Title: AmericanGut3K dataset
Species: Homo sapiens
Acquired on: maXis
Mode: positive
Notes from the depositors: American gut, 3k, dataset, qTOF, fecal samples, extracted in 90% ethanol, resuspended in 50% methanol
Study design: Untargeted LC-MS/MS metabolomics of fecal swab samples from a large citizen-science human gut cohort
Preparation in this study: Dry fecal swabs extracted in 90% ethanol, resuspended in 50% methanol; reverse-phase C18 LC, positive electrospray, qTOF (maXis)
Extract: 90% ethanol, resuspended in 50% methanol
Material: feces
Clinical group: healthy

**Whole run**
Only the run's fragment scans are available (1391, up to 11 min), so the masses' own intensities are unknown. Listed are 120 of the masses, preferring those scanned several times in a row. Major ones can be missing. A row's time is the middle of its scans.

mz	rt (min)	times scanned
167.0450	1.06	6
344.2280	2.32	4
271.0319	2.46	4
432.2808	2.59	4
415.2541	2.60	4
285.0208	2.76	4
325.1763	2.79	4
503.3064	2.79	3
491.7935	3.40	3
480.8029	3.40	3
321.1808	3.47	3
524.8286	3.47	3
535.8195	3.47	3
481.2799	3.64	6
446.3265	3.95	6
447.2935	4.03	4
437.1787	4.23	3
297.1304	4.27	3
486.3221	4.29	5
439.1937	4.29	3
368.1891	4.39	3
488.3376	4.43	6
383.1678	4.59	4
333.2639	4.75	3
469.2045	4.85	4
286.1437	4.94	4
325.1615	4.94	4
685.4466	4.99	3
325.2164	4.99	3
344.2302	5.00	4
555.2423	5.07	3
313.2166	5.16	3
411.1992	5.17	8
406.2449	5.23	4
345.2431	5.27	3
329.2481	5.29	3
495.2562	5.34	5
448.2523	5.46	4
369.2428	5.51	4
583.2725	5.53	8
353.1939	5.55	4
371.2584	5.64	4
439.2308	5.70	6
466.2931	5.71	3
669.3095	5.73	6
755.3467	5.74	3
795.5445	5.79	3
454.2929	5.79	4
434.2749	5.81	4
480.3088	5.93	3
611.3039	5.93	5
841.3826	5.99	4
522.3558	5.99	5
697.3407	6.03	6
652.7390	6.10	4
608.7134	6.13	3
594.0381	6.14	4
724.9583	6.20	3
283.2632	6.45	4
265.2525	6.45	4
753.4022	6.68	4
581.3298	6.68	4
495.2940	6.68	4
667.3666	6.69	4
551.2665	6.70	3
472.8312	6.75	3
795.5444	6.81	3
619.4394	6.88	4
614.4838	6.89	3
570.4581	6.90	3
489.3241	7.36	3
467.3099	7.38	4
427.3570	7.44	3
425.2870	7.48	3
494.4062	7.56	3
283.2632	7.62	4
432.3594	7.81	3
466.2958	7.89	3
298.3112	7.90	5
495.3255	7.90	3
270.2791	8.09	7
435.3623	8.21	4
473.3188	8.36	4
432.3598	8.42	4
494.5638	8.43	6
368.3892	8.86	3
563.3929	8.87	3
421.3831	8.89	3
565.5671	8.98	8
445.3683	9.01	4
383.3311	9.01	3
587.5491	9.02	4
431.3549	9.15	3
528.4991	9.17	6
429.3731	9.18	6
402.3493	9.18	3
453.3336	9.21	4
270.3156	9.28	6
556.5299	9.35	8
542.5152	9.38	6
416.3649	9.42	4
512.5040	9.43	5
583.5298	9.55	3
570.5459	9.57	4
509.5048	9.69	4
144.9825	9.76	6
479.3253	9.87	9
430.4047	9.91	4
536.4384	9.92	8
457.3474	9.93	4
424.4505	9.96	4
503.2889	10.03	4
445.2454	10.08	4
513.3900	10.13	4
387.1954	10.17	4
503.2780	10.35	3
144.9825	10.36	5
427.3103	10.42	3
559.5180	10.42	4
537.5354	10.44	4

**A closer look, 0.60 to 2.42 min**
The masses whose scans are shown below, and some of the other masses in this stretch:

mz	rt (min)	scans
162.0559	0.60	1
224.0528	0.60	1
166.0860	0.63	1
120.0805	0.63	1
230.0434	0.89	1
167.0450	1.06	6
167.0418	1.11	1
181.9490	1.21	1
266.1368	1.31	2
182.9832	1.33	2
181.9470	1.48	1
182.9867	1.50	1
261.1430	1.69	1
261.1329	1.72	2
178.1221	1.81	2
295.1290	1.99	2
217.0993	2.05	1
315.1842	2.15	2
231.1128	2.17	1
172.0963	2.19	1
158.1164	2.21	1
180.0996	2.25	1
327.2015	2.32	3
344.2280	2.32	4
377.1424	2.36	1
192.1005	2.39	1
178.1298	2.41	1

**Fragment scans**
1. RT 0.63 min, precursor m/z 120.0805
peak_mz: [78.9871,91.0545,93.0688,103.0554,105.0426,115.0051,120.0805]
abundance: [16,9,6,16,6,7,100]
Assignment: Composition C8H10N+; not identified further. A better scan would help confirm this.

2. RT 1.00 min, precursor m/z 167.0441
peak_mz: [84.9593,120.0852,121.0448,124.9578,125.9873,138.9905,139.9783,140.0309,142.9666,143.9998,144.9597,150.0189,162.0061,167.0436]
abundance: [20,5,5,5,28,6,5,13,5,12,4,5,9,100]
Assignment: Ion formula probably C7H7N2O3+. A better scan would help confirm this.

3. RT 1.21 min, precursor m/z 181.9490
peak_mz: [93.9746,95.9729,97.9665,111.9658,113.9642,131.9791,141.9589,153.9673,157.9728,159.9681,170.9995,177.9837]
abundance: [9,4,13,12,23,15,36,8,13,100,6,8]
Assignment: Likely inorganic or metal-containing ion.

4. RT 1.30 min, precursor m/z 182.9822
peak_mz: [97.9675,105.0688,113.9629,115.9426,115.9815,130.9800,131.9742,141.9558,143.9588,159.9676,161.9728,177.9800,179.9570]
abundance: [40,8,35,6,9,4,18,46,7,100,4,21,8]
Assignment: Likely inorganic or metal-containing ion.

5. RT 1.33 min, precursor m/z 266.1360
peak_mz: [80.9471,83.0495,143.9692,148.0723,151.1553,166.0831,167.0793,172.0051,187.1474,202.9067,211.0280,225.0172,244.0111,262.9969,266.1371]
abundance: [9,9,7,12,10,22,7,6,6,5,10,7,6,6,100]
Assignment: C12H21NNaO4+; most likely C12H21NO4 as [M+Na]+. No structure assigned.

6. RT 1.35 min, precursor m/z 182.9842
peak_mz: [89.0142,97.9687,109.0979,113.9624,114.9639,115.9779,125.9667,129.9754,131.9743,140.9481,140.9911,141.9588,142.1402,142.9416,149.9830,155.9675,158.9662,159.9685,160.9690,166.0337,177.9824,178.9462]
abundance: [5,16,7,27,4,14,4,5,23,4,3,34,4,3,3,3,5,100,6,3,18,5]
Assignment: Likely inorganic or metal-containing ion.

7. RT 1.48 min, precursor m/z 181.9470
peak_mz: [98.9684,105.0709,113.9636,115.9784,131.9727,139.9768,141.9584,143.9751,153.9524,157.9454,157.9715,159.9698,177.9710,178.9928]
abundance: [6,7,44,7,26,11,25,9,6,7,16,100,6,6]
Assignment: Likely inorganic or metal-containing ion.

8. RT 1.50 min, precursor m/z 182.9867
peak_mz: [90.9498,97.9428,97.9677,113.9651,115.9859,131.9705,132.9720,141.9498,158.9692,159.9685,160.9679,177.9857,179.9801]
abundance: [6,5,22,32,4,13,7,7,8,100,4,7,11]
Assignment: Likely inorganic or metal-containing ion.

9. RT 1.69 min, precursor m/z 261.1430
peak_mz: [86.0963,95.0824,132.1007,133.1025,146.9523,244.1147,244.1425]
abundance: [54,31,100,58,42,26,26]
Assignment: C11H21N2O5+; most likely C11H20N2O5 as [M+H]+. No structure assigned. A better scan would help confirm this.
Assigned peaks:
86.0963: C5H12N+ (loss of C6H9NO5)
132.1007: C6H14NO2+ (loss of C5H7NO3)
Ranked candidates for C11H20N2O5 [M+H]+:
gamma-Glutamylleucine, CC(C)CC(NC(=O)CCC(N)C(=O)O)C(=O)O (0.31)
gamma-Glu-Ile, CCC(C)C(NC(=O)CCC(N)C(=O)O)C(=O)O (0.23)
Glu-Leu, CC(C)CC(NC(=O)C(N)CCC(=O)O)C(=O)O (0.04)
not listed (0.42)

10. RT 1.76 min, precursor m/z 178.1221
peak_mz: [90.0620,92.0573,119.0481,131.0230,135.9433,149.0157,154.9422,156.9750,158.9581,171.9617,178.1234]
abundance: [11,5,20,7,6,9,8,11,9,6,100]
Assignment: Ion formula probably C11H16NO+.

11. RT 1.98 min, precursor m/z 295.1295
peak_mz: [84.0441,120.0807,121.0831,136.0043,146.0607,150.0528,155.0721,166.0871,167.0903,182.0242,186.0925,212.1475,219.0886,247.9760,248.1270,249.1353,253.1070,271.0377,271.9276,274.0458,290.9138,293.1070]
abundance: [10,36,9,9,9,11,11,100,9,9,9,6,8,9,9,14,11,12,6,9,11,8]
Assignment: Composition C14H19N2O5+; not identified further.

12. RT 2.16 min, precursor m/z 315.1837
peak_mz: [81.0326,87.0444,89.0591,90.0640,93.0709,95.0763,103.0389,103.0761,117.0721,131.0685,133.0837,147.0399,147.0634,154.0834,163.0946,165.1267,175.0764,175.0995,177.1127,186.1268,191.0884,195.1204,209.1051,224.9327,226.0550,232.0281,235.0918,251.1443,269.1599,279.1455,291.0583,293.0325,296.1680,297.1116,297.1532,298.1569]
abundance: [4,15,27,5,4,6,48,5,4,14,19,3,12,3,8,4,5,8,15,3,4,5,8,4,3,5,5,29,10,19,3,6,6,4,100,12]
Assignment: Probably not a sample metabolite as such: magnesium adduct ion, MgC15H31O3S+.

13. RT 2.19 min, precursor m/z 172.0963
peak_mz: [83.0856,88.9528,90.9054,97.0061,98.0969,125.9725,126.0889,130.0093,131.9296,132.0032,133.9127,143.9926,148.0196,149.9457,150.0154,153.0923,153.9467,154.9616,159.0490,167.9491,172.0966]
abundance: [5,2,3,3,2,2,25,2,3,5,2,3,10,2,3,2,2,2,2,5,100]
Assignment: Ion formula probably C8H14NO3+.

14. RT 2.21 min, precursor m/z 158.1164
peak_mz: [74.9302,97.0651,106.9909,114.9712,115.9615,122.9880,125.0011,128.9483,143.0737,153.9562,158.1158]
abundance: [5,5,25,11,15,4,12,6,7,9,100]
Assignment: Ion formula probably C8H16NO2+. A better scan would help confirm this.

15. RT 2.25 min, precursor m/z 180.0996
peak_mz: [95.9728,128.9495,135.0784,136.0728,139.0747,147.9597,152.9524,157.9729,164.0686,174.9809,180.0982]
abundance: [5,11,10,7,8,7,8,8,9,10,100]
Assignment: Ion formula probably C8H15NNaO2+. A better scan would help confirm this.

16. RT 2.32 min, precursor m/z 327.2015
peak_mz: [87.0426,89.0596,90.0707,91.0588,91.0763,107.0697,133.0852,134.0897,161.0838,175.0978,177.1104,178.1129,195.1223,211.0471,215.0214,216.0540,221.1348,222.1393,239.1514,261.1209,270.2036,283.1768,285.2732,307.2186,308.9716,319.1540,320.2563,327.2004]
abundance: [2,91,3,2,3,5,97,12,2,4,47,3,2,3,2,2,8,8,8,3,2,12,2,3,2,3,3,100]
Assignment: [M+H]+ of C14H30O8; best candidate, uncertain: heptaethylene glycol, OCCOCCOCCOCCOCCOCCOCCO. A better scan would help confirm this.
Assigned peaks:
89.0596: C4H9O2+
107.0697: C4H11O3+
133.0852: C6H13O3+ (loss of C8H18O5)
327.2004: C14H31O8+ precursor
Ranked candidates for C14H30O8 [M+H]+:
heptaethylene glycol, OCCOCCOCCOCCOCCOCCOCCO (0.54)
not listed (0.46)

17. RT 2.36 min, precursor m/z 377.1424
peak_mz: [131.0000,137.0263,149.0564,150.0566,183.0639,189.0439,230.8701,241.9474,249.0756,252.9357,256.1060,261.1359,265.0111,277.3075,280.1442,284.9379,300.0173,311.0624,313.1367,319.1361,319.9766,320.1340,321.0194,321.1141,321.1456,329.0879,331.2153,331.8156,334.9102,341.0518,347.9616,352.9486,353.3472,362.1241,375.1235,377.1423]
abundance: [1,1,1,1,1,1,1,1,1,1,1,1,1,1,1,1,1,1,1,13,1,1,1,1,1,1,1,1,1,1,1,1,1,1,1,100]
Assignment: Ion formula probably C14H26NaO10+. A better scan would help confirm this.
Assigned peaks:
149.0564: C7H10NaO2+
183.0639: C9H11O4+
249.0756: C13H13O5+
321.1141: C11H22NaO9+ (loss of C3H4O)
377.1423: C14H26NaO10+ precursor

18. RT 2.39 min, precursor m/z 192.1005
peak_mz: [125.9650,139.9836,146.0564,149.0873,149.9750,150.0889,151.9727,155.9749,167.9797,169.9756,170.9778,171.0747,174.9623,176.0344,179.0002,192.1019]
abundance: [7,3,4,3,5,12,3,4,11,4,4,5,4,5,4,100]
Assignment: Ion formula probably C11H14NO2+. A better scan would help confirm this.

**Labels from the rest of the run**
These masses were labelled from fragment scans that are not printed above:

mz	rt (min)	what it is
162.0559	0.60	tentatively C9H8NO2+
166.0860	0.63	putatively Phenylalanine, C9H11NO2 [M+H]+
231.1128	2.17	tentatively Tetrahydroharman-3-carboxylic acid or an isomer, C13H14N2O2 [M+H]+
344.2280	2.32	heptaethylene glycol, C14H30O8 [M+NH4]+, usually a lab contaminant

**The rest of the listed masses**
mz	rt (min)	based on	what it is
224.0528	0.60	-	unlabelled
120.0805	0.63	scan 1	probably C8H10N+
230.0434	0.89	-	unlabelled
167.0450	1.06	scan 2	tentatively C7H7N2O3+
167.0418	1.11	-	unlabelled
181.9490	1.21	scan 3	probably an inorganic or metal-containing ion
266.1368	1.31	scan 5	probably C12H21NO4 [M+Na]+
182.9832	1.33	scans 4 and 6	probably an inorganic or metal-containing ion
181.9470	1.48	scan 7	probably an inorganic or metal-containing ion
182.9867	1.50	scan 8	probably an inorganic or metal-containing ion
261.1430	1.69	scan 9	probably C11H20N2O5 [M+H]+
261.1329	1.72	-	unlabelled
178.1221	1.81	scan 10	tentatively C11H16NO+
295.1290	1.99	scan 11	probably C14H19N2O5+
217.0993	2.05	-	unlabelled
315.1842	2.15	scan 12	probably a magnesium adduct ion
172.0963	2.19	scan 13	tentatively C8H14NO3+
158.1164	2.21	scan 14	tentatively C8H16NO2+
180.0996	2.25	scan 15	tentatively C8H15NNaO2+
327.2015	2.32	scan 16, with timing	probably [M+H]+ of the molecule that gives 344.2280 (heptaethylene glycol), usually a lab contaminant
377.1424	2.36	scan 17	tentatively C14H26NaO10+
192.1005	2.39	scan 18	tentatively C11H14NO2+
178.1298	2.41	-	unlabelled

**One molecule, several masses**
- At 2.32 min, 2 masses probably come from one molecule, heptaethylene glycol (C14H30O8), usually a lab contaminant: 344.2280 [M+NH4]+ and 327.2015 [M+H]+.